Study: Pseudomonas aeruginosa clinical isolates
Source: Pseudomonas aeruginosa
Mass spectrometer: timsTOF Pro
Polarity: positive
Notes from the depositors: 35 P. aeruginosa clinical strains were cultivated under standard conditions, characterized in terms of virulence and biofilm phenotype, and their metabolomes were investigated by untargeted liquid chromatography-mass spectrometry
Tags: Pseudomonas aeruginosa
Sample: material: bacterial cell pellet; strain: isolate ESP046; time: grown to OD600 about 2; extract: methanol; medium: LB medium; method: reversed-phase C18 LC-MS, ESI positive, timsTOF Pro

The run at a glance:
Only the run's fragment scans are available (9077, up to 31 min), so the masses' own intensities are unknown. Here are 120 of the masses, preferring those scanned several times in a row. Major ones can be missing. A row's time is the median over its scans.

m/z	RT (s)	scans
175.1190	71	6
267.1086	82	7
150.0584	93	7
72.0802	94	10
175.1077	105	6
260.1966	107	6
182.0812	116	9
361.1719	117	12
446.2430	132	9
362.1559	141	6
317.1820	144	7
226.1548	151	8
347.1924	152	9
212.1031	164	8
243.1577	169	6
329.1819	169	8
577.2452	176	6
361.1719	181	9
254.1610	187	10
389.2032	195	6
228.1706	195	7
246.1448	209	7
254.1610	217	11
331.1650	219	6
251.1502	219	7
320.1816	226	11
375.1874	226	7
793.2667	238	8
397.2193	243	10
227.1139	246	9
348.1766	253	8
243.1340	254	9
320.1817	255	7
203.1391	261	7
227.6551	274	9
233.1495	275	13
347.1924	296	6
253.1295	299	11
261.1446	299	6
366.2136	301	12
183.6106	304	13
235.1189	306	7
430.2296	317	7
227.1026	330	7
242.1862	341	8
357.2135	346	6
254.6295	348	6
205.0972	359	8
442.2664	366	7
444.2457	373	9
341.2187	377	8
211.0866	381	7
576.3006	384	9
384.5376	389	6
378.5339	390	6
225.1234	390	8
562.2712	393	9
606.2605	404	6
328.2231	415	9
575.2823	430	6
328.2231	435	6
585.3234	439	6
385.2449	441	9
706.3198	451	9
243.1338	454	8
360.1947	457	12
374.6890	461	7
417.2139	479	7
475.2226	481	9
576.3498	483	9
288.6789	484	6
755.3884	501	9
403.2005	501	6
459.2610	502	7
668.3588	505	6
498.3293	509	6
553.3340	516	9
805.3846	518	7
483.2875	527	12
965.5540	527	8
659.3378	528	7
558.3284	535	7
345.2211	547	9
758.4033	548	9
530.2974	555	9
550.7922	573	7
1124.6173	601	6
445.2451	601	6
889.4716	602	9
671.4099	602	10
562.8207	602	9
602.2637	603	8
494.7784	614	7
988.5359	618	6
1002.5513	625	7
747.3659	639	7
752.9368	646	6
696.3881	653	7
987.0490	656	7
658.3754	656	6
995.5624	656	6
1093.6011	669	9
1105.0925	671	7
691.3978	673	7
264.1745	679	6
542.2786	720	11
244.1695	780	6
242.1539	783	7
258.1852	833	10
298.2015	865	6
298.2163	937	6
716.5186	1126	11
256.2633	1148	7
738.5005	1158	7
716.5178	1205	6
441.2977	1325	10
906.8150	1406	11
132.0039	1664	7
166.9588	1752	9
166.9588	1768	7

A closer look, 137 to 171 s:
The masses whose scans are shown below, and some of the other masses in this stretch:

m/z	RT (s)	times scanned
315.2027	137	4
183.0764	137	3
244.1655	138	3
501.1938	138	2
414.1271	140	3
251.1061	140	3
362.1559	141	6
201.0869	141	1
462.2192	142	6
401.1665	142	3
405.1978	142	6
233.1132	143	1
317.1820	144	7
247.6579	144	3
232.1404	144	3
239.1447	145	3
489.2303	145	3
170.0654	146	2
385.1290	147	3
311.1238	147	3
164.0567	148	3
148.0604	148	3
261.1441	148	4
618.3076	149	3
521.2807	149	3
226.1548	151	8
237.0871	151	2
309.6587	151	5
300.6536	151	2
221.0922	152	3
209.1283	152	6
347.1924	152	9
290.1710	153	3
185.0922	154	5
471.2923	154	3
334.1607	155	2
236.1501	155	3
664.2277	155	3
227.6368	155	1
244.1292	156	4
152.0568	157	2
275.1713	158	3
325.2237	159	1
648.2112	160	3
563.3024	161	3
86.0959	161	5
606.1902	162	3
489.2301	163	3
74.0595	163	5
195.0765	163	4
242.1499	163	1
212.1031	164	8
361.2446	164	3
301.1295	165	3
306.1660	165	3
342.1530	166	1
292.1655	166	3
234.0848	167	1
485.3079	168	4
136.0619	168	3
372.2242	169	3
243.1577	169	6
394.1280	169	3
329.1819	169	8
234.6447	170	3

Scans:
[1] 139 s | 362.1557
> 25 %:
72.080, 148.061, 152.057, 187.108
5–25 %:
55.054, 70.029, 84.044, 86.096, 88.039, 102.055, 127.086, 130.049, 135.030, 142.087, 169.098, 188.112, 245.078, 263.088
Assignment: [M+H]+ of C14H23N3O8; a weak lead is Asp-Val-Glu, CC(C)C(NC(=O)C(N)CC(=O)O)C(=O)NC(CCC(=O)O)C(=O)O or something close to it. Likely class: Polypeptides.
Chance of each structure for C14H23N3O8 [M+H]+: Asp-Val-Glu, CC(C)C(NC(=O)C(N)CC(=O)O)C(=O)NC(CCC(=O)O)C(=O)O, p=42%; Val-Asp-Glu, CC(C)C(N)C(=O)NC(CC(=O)O)C(=O)NC(CCC(=O)O)C(=O)O, p=7%; not listed, p=51%
Peaks: m/z 263.088 C9H15N2O7+ loss of C5H9NO; m/z 245.078 C9H13N2O6+ loss of C5H11NO2; m/z 187.108 C8H15N2O3+ loss of C6H9NO5; m/z 169.098 C8H13N2O2+ loss of C6H11NO6; m/z 152.057 C7H8N2O2+•; m/z 148.061 C5H10NO4+; m/z 142.087 C7H12NO2+; m/z 130.049 C5H8NO3+; m/z 127.086 C6H11N2O+; m/z 102.055 C4H8NO2+; m/z 88.039 C3H6NO2+; m/z 86.096 C5H12N+; m/z 84.044 C4H6NO+; m/z 72.080 C4H10N+; m/z 70.029 C3H4NO+; m/z 55.054 C4H7+

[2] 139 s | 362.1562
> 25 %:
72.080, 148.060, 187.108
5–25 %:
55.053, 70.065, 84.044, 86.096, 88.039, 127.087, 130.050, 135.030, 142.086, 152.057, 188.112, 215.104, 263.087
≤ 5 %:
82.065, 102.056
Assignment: [M+H]+ of C14H23N3O8; a weak lead is Asp-Val-Glu, CC(C)C(NC(=O)C(N)CC(=O)O)C(=O)NC(CCC(=O)O)C(=O)O or something close to it. Likely class: Polypeptides.
Chance of each structure for C14H23N3O8 [M+H]+: Asp-Val-Glu, CC(C)C(NC(=O)C(N)CC(=O)O)C(=O)NC(CCC(=O)O)C(=O)O, p=42%; Val-Asp-Glu, CC(C)C(N)C(=O)NC(CC(=O)O)C(=O)NC(CCC(=O)O)C(=O)O, p=7%; not listed, p=51%
Peaks: m/z 263.087 C9H15N2O7+ loss of C5H9NO; m/z 215.104 C9H15N2O4+ loss of C5H9NO4; m/z 187.108 C8H15N2O3+ loss of C6H9NO5; m/z 148.060 C5H10NO4+; m/z 142.086 C7H12NO2+; m/z 130.050 C5H8NO3+; m/z 127.087 C6H11N2O+; m/z 102.056 C4H8NO2+; m/z 88.039 C3H6NO2+; m/z 86.096 C5H12N+; m/z 84.044 C4H6NO+; m/z 82.065 C5H8N+; m/z 72.080 C4H10N+; m/z 70.065 C4H8N+

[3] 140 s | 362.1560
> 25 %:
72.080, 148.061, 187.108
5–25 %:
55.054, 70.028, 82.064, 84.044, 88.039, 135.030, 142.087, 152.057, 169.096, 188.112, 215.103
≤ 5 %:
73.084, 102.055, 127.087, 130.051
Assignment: [M+H]+ of C14H23N3O8; a weak lead is Asp-Val-Glu, CC(C)C(NC(=O)C(N)CC(=O)O)C(=O)NC(CCC(=O)O)C(=O)O or something close to it. Likely class: Polypeptides.
Chance of each structure for C14H23N3O8 [M+H]+: Asp-Val-Glu, CC(C)C(NC(=O)C(N)CC(=O)O)C(=O)NC(CCC(=O)O)C(=O)O, p=42%; Val-Asp-Glu, CC(C)C(N)C(=O)NC(CC(=O)O)C(=O)NC(CCC(=O)O)C(=O)O, p=7%; not listed, p=51%
Peaks: m/z 215.103 C9H15N2O4+ loss of C5H9NO4; m/z 187.108 C8H15N2O3+ loss of C6H9NO5; m/z 169.096 C8H13N2O2+ loss of C6H11NO6; m/z 148.061 C5H10NO4+; m/z 142.087 C7H12NO2+; m/z 135.030 C4H7O5+; m/z 130.051 C5H8NO3+; m/z 127.087 C6H11N2O+; m/z 102.055 C4H8NO2+; m/z 88.039 C3H6NO2+; m/z 84.044 C4H6NO+; m/z 82.064 C5H8N+; m/z 72.080 C4H10N+; m/z 70.028 C3H4NO+; m/z 55.054 C4H7+

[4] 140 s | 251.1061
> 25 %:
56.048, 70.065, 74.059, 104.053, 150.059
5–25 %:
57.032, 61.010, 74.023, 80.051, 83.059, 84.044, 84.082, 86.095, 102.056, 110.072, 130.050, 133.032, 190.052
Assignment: [M+H]+ of C9H18N2O4S; probably Thr-Met, CSCCC(NC(=O)C(N)C(C)O)C(=O)O or a near isomer. Likely class: Carboxylic acids and derivatives.
Peaks: m/z 150.059 C5H12NO2S+ loss of C4H7NO2; m/z 133.032 C5H9O2S+ loss of C4H10N2O2; m/z 130.050 C5H8NO3+ loss of C4H11NOS; m/z 104.053 C4H10NS+ loss of C5H9NO4; m/z 102.056 C4H8NO2+ loss of C5H11NO2S; m/z 84.044 C4H6NO+ loss of C5H13NO3S; m/z 74.059 C3H8NO+ loss of C6H11NO3S; m/z 74.023 C2H4NO2+ loss of C7H15NO2S; m/z 70.065 C4H8N+ loss of C5H11NO4S; m/z 61.010 C2H5S+ loss of C7H14N2O4

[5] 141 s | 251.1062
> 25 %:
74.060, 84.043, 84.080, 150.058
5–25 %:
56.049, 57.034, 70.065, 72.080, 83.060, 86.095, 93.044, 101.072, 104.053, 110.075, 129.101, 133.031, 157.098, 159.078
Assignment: [M+H]+ of C9H18N2O4S; probably Thr-Met, CSCCC(NC(=O)C(N)C(C)O)C(=O)O or a near isomer. Likely class: Carboxylic acids and derivatives.
Chance of each structure for C9H18N2O4S [M+H]+: Thr-Met, CSCCC(NC(=O)C(N)C(C)O)C(=O)O, p=43%; CSCCC(NC(=O)C(N)CCO)C(=O)O (in silico), p=4%; not listed, p=53%
Peaks: m/z 159.078 C6H11N2O3+ loss of C3H8OS; m/z 150.058 C5H12NO2S+ loss of C4H7NO2; m/z 133.031 C5H9O2S+ loss of C4H10N2O2; m/z 104.053 C4H10NS+ loss of C5H9NO4; m/z 93.044 C5H5N2+; m/z 83.060 C4H7N2+ loss of C5H12O4S; m/z 74.060 C3H8NO+ loss of C6H11NO3S; m/z 72.080 C4H10N+ loss of C5H9NO4S; m/z 70.065 C4H8N+ loss of C5H11NO4S; m/z 57.034 C3H5O+ loss of C6H14N2O3S; m/z 56.049 C3H6N+ loss of C6H13NO4S

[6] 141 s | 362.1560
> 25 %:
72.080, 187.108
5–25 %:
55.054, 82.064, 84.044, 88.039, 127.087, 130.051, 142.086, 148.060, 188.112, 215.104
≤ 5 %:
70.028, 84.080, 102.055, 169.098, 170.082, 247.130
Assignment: [M+H]+ of C14H23N3O8; a weak lead is Asp-Val-Glu, CC(C)C(NC(=O)C(N)CC(=O)O)C(=O)NC(CCC(=O)O)C(=O)O or something close to it. Likely class: Polypeptides.
Chance of each structure for C14H23N3O8 [M+H]+: Asp-Val-Glu, CC(C)C(NC(=O)C(N)CC(=O)O)C(=O)NC(CCC(=O)O)C(=O)O, p=42%; Val-Asp-Glu, CC(C)C(N)C(=O)NC(CC(=O)O)C(=O)NC(CCC(=O)O)C(=O)O, p=7%; not listed, p=51%
Peaks: m/z 215.104 C9H15N2O4+ loss of C5H9NO4; m/z 187.108 C8H15N2O3+ loss of C6H9NO5; m/z 148.060 C5H10NO4+; m/z 142.086 C7H12NO2+; m/z 130.051 C5H8NO3+; m/z 127.087 C6H11N2O+; m/z 102.055 C4H8NO2+; m/z 88.039 C3H6NO2+; m/z 84.044 C4H6NO+; m/z 82.064 C5H8N+; m/z 72.080 C4H10N+; m/z 70.028 C3H4NO+; m/z 55.054 C4H7+

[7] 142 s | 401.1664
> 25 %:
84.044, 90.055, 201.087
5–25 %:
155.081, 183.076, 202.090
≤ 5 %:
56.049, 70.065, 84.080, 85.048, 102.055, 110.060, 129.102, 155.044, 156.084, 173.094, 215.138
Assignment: Ion formula probably C16H25N4O8+.
Peaks: m/z 201.087 C8H13N2O4+; m/z 183.076 C8H11N2O3+; m/z 155.081 C7H11N2O2+; m/z 90.055 C3H8NO2+; m/z 84.044 C4H6NO+

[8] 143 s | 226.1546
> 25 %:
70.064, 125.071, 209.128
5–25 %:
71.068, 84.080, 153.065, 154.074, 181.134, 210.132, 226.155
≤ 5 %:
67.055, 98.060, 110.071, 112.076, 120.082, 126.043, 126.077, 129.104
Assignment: C11H20N3O2+; most likely C11H19N3O2 as [M+H]+. No structure assigned. Likely class: Carboxylic acids and derivatives.
Peaks: m/z 226.155 precursor; m/z 209.128 C11H17N2O2+ loss of NH3; m/z 181.134 C10H17N2O+ loss of CH3NO; m/z 154.074 C7H10N2O2+•; m/z 153.065 C7H9N2O2+ loss of C4H11N; m/z 125.071 C6H9N2O+ loss of C5H11NO; m/z 84.080 C5H10N+ loss of C6H10N2O2; m/z 70.064 C4H8N+ loss of C7H12N2O2; m/z 67.055 C5H7+ loss of C6H13N3O2

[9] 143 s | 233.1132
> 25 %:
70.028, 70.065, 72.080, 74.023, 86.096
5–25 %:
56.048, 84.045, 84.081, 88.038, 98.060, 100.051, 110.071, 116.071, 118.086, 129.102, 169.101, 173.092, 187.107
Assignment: C9H17N2O5+; most likely C9H16N2O5 as [M+H]+. No structure assigned. A better scan would help confirm this.
Peaks: m/z 187.107 C8H15N2O3+ loss of CH2O2; m/z 173.092 C7H13N2O3+ loss of C2H4O2; m/z 129.102 C6H13N2O+ loss of C3H4O4; m/z 118.086 C5H12NO2+ loss of C4H5NO3; m/z 116.071 C5H10NO2+ loss of C4H7NO3; m/z 98.060 C5H8NO+ loss of C4H9NO4; m/z 86.096 C5H12N+ loss of C4H5NO5; m/z 84.081 C5H10N+ loss of C4H7NO5; m/z 84.045 C4H6NO+ loss of C5H11NO4; m/z 74.023 C2H4NO2+ loss of C7H13NO3; m/z 72.080 C4H10N+ loss of C5H7NO5; m/z 70.065 C4H8N+ loss of C5H9NO5; m/z 70.028 C3H4NO+ loss of C6H13NO4

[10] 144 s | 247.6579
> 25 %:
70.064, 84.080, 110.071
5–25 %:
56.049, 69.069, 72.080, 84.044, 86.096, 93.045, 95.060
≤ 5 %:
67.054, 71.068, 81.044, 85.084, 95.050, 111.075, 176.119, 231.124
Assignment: Formula: undetermined. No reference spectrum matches.

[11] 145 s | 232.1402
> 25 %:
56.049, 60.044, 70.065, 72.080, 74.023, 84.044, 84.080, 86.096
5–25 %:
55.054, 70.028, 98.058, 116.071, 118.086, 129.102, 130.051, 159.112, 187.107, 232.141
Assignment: C8H18N5O3+; most likely C8H17N5O3 as [M+H]+. No structure assigned. Likely class: Carboxylic acids and derivatives.
Peaks: m/z 232.141 precursor; m/z 159.112 C7H15N2O2+ loss of CH3N3O; m/z 129.102 C6H13N2O+ loss of C2H5N3O2; m/z 118.086 C5H12NO2+ loss of C3H6N4O; m/z 116.071 C5H10NO2+ loss of C3H8N4O; m/z 86.096 C5H12N+ loss of C3H6N4O3; m/z 84.044 C4H6NO+ loss of C4H12N4O2; m/z 74.023 C2H4NO2+ loss of C6H14N4O; m/z 72.080 C4H10N+ loss of C4H8N4O3; m/z 70.065 C4H8N+ loss of C4H10N4O3; m/z 60.044 C2H6NO+ loss of C6H12N4O2; m/z 56.049 C3H6N+ loss of C5H12N4O3; m/z 55.054 C4H7+ loss of C4H11N5O3

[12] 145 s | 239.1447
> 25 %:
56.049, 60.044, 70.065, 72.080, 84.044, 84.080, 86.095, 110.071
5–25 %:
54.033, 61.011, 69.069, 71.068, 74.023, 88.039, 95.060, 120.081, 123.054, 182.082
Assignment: Formula: undetermined. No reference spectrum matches.

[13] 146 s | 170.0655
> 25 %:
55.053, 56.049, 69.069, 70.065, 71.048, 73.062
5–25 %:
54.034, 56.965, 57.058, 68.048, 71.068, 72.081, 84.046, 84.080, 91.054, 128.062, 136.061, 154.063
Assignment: Low-mass fragments fit 72.081 C4H10N+. Formula: undetermined. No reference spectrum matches.

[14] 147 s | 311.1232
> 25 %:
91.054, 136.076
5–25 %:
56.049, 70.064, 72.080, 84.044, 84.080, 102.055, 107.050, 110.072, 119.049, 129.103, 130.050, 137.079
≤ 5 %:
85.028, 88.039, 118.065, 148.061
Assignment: [M+H]+ of C14H18N2O6; probably tyrosylglutamic acid, NC(Cc1ccc(O)cc1)C(=O)NC(CCC(=O)O)C(=O)O or a near isomer. Likely class: Carboxylic acids and derivatives.
Peaks: m/z 148.061 C5H10NO4+ loss of C9H9NO2; m/z 136.076 C8H10NO+ loss of C6H9NO5; m/z 130.050 C5H8NO3+ loss of C9H11NO3; m/z 129.103 C6H13N2O+ loss of C8H6O5; m/z 119.049 C8H7O+ loss of C6H12N2O5; m/z 107.050 C7H7O+; m/z 102.055 C4H8NO2+; m/z 91.054 C7H7+; m/z 85.028 C4H5O2+; m/z 84.080 C5H10N+; m/z 84.044 C4H6NO+; m/z 72.080 C4H10N+; m/z 70.064 C4H8N+; m/z 56.049 C3H6N+

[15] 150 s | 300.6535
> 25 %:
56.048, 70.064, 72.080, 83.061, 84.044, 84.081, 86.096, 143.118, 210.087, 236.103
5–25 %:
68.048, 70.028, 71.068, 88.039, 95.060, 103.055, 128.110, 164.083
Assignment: Low-mass fragments fit 95.060 C5H7N2+, 88.039 C3H6NO2+, 86.096 C5H12N+, 84.081 C5H10N+, 83.061 C4H7N2+. Possible markers: 86.096 (leucine or isoleucine immonium), 84.081 (lysine or pipecolate immonium). Formula: undetermined. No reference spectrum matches.

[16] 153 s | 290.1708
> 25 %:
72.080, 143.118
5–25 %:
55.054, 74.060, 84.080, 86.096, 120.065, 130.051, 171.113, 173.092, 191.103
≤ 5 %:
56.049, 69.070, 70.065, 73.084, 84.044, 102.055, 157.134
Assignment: [M+H]+ of C12H23N3O5; a weak lead is Val-Ala-Thr, CC(NC(=O)C(N)C(C)C)C(=O)NC(C(=O)O)C(C)O or something close to it.
Peaks: m/z 191.103 C7H15N2O4+ loss of C5H9NO; m/z 173.092 C7H13N2O3+ loss of C5H11NO2; m/z 171.113 C8H15N2O2+ loss of C4H9NO3; m/z 143.118 C7H15N2O+ loss of C5H9NO4; m/z 130.051 C5H8NO3+ loss of C7H16N2O2; m/z 120.065 C4H10NO3+ loss of C8H14N2O2; m/z 86.096 C5H12N+; m/z 84.080 C5H10N+; m/z 74.060 C3H8NO+; m/z 72.080 C4H10N+; m/z 70.065 C4H8N+; m/z 55.054 C4H7+

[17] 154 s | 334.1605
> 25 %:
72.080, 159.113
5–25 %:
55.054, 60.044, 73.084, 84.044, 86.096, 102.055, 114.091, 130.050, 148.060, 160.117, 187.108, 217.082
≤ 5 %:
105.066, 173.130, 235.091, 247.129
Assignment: [M+H]+ of C13H23N3O7; a weak lead is Ser-Val-Glu, CC(C)C(NC(=O)C(N)CO)C(=O)NC(CCC(=O)O)C(=O)O or something close to it. Likely class: Polypeptides.
Peaks: m/z 217.082 C8H13N2O5+ loss of C5H11NO2; m/z 187.108 C8H15N2O3+ loss of C5H9NO4; m/z 159.113 C7H15N2O2+ loss of C6H9NO5; m/z 148.060 C5H10NO4+ loss of C8H14N2O3; m/z 130.050 C5H8NO3+; m/z 114.091 C6H12NO+; m/z 102.055 C4H8NO2+; m/z 86.096 C5H12N+; m/z 84.044 C4H6NO+; m/z 72.080 C4H10N+; m/z 60.044 C2H6NO+; m/z 55.054 C4H7+

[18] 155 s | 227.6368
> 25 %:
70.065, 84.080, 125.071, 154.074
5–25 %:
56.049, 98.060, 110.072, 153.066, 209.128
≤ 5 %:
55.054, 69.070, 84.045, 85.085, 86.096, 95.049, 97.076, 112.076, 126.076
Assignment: Formula: undetermined. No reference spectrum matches.

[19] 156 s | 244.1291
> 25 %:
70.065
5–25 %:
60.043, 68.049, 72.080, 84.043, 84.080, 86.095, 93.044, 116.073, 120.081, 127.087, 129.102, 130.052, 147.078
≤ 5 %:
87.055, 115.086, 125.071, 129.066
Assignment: C10H18N3O4+; most likely C10H17N3O4 as [M+H]+. No structure assigned. Likely class: Carboxylic acids and derivatives.
Chance of each structure for C10H17N3O4 [M+H]+: Pro-Gly-Ala, CC(NC(=O)CNC(=O)C1CCCN1)C(=O)O, p=14%; Pro-Gln, NC(=O)CCC(NC(=O)C1CCCN1)C(=O)O, p=10%; 3-acetamido-2-(pyrrolidine-2-carbonylamino)propanoic acid, CC(=O)NCC(NC(=O)C1CCCN1)C(=O)O, p=5%; Prolyl-Gamma-glutamate, NC(CCC(=O)NC(=O)C1CCCN1)C(=O)O, p=4%; not listed, p=67%
Peaks: m/z 129.102 C6H13N2O+ loss of C4H5NO3; m/z 129.066 C5H9N2O2+ loss of C5H9NO2; m/z 127.087 C6H11N2O+ loss of C4H7NO3; m/z 125.071 C6H9N2O+ loss of C4H9NO3; m/z 120.081 C8H10N+ loss of C2H8N2O4; m/z 115.086 C5H11N2O+ loss of C5H7NO3; m/z 93.044 C5H5N2+ loss of C5H13NO4; m/z 87.055 C3H7N2O+ loss of C7H11NO3; m/z 72.080 C4H10N+ loss of C6H8N2O4; m/z 70.065 C4H8N+ loss of C6H10N2O4; m/z 68.049 C4H6N+ loss of C6H12N2O4

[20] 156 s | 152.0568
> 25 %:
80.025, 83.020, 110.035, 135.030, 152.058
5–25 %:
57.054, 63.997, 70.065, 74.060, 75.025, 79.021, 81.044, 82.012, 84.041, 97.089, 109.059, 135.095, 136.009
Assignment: Ion formula C5H6N5O+; adduct and structure open.

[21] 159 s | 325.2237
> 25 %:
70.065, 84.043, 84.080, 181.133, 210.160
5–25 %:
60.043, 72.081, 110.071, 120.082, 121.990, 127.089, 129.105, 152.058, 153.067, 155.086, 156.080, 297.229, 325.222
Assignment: Mass differences fit CO to 297.229. Low-mass fragments fit 110.071 C5H8N3+, 72.081 C4H10N+, 70.065 C4H8N+. Possible markers: 110.071 (histidine immonium), 70.065 (proline immonium). Formula: undetermined. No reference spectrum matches.

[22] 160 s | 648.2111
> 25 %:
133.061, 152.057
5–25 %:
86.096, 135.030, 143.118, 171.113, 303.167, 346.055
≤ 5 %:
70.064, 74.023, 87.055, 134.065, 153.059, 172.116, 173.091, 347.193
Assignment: Low-mass fragments fit 143.118 C7H15N2O+, 135.030 C5H3N4O+, 86.096 C5H12N+. Possible markers: 86.096 (leucine or isoleucine immonium). Formula: undetermined. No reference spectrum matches.

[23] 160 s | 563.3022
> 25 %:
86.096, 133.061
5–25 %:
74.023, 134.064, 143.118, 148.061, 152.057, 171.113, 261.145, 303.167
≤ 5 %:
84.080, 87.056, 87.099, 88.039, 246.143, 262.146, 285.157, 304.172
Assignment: Low-mass fragments fit 171.113 C8H15N2O2+, 86.096 C5H12N+, 74.023 C2H4NO2+. Possible markers: 86.096 (leucine or isoleucine immonium). Formula: undetermined. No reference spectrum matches.

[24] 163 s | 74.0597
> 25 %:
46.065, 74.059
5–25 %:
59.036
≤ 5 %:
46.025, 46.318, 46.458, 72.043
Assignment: Ion formula C3H8NO+; adduct and structure open. May be an in-source fragment.
Peaks: m/z 74.059 precursor; m/z 46.065 C2H8N+ loss of CO

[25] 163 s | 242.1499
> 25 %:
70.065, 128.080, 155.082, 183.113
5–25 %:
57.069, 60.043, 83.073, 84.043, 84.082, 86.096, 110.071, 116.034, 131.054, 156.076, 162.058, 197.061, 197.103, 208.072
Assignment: Ion formula probably C11H20N3O3+.
Peaks: m/z 183.113 C9H15N2O2+ loss of C2H5NO; m/z 155.082 C7H11N2O2+ loss of C4H9NO; m/z 116.034 C4H6NO3+ loss of C7H14N2; m/z 110.071 C5H8N3+ loss of C6H12O3; m/z 86.096 C5H12N+ loss of C6H8N2O3; m/z 84.043 C4H6NO+ loss of C7H14N2O2; m/z 70.065 C4H8N+ loss of C7H12N2O3; m/z 57.069 C4H9+ loss of C7H11N3O3

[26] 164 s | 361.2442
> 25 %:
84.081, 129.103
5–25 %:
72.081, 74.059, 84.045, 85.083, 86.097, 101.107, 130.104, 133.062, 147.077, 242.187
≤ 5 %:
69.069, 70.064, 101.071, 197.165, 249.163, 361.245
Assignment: [M+H]+ of C16H32N4O5; a weak lead is Leu-Lys-Thr, CC(C)CC(N)C(=O)NC(CCCCN)C(=O)NC(C(=O)O)C(C)O or something close to it.
Peaks: m/z 361.245 precursor; m/z 242.187 C12H24N3O2+ loss of C4H9NO3; m/z 147.077 C5H11N2O3+; m/z 133.062 C4H9N2O3+; m/z 129.103 C6H13N2O+; m/z 101.107 C5H13N2+; m/z 86.097 C5H12N+; m/z 84.081 C5H10N+; m/z 84.045 C4H6NO+; m/z 74.059 C3H8NO+; m/z 72.081 C4H10N+; m/z 70.064 C4H8N+; m/z 69.069 C5H9+

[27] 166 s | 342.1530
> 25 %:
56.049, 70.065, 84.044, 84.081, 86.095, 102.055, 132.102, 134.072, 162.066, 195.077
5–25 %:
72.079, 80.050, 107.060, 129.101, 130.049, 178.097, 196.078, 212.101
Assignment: Low-mass fragments fit 107.060 C6H7N2+, 102.055 C4H8NO2+, 84.081 C5H10N+, 84.044 C4H6NO+, 80.050 C5H6N+, 70.065 C4H8N+, 56.049 C3H6N+. Possible markers: 84.081 (lysine or pipecolate immonium), 84.044 (glutamate or glutamine fragment), 70.065 (proline immonium). Formula: undetermined. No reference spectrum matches.

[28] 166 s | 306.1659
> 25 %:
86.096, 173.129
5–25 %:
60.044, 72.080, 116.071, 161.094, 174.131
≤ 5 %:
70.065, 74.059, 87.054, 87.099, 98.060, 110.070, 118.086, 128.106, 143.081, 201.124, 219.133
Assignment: C12H24N3O6+; most likely C12H23N3O6 as [M+H]+. No structure assigned. Likely class: Polypeptides.
Chance of each structure for C12H23N3O6 [M+H]+: Ser-Leu-Ser, CC(C)CC(NC(=O)C(N)CO)C(=O)NC(CO)C(=O)O, p=16%; Ser-Ile-Ser, CCC(C)C(NC(=O)C(N)CO)C(=O)NC(CO)C(=O)O, p=4%; not listed, p=80%
Peaks: m/z 201.124 C9H17N2O3+ loss of C3H7NO3; m/z 173.129 C8H17N2O2+ loss of C4H7NO4; m/z 128.106 C7H14NO+ loss of C5H10N2O5; m/z 116.071 C5H10NO2+ loss of C7H14N2O4; m/z 86.096 C5H12N+; m/z 72.080 C4H10N+; m/z 70.065 C4H8N+; m/z 60.044 C2H6NO+

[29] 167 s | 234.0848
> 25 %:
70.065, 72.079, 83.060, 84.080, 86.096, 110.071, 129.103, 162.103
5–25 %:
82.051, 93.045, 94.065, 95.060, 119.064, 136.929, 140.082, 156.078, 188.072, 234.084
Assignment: Ion formula probably C9H13N3NaO3+. Another ion of the same compound would help confirm this.
Peaks: m/z 234.084 precursor; m/z 140.082 C6H10N3O+ loss of C3H3NaO2; m/z 129.103 C6H13N2O+ loss of C3NNaO2; m/z 110.071 C5H8N3+ loss of C4H5NaO3; m/z 95.060 C5H7N2+ loss of C4H6NNaO3; m/z 94.065 C6H8N+ loss of C3H5N2NaO3; m/z 93.045 C5H5N2+ loss of C4H8NNaO3; m/z 86.096 C5H12N+ loss of C4HN2NaO3; m/z 84.080 C5H10N+ loss of C4H3N2NaO3; m/z 83.060 C4H7N2+ loss of C5H6NNaO3; m/z 70.065 C4H8N+ loss of C5H5N2NaO3

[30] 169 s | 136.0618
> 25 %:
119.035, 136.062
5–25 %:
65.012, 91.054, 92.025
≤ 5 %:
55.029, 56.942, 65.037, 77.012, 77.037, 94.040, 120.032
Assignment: Ion formula C5H6N5+; adduct and structure open. A better scan would help confirm this.
Peaks: m/z 136.062 precursor; m/z 119.035 C5H3N4+ loss of NH3; m/z 94.040 C4H4N3+ loss of CH2N2; m/z 92.025 C4H2N3+ loss of CH4N2; m/z 55.029 C2H3N2+ loss of C3H3N3

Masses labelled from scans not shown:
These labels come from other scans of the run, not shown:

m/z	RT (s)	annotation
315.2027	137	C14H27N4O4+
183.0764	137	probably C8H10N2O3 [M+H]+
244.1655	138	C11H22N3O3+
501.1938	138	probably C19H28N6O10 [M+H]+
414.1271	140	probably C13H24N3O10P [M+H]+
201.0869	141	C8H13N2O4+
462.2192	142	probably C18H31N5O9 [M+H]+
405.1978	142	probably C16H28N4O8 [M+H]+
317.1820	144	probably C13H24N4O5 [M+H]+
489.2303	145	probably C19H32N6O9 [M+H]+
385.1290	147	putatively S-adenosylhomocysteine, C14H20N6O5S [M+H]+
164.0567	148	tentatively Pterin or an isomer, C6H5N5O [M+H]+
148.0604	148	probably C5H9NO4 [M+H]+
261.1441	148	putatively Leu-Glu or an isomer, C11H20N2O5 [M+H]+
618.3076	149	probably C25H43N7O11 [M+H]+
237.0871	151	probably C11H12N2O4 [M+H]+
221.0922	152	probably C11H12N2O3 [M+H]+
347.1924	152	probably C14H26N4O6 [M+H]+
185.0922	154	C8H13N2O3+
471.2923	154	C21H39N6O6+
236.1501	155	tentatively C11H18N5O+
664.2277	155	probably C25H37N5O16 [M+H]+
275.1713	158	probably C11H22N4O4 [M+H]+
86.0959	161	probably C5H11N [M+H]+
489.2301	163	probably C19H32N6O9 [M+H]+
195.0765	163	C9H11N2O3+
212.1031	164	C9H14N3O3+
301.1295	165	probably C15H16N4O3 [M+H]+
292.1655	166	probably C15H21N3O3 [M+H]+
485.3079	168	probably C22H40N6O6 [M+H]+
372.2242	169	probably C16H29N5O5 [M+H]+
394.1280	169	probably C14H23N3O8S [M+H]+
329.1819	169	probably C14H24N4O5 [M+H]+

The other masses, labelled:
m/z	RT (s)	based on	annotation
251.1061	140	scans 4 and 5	likely Thr-Met or an isomer, C9H18N2O4S [M+H]+
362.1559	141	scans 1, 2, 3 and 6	tentatively Asp-Val-Glu or an isomer, C14H23N3O8 [M+H]+
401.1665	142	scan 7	tentatively C16H25N4O8+
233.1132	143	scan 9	probably C9H16N2O5 [M+H]+
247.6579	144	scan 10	unknown
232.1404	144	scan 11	probably C8H17N5O3 [M+H]+
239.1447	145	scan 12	unknown
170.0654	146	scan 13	unknown
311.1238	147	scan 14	likely tyrosylglutamic acid or an isomer, C14H18N2O6 [M+H]+
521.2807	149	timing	probably [2M+H]+ of the molecule that gives 261.1441 (putatively Leu-Glu or an isomer)
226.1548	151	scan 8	probably C11H19N3O2 [M+H]+
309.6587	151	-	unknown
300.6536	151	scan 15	unknown
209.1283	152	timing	probably [M+H-NH3]+ of the molecule that gives 226.1548 (C11H19N3O2)
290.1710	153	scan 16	tentatively Val-Ala-Thr or an isomer, C12H23N3O5 [M+H]+
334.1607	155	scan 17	tentatively Ser-Val-Glu or an isomer, C13H23N3O7 [M+H]+
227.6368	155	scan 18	unknown
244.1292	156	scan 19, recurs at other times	probably C10H17N3O4 [M+H]+ (perhaps background, or a peak's tail)
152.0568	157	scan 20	probably C5H6N5O+
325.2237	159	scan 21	unknown
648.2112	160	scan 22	unknown
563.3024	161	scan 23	unknown
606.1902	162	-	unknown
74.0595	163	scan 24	probably C3H8NO+
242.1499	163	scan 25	tentatively C11H20N3O3+
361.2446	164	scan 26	tentatively Leu-Lys-Thr or an isomer, C16H32N4O5 [M+H]+
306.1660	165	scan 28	probably C12H23N3O6 [M+H]+
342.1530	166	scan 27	unknown
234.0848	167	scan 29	tentatively C9H13N3NaO3+
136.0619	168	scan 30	probably C5H6N5+
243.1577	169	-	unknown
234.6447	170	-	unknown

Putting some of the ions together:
- At 148 s, 2 masses probably come from one molecule, putatively Leu-Glu or an isomer (C11H20N2O5): 261.1441 [M+H]+ and 521.2807 [2M+H]+.
- At 151 s, 2 masses probably come from one molecule, C11H19N3O2: 226.1548 [M+H]+ and 209.1283 [M+H-NH3]+.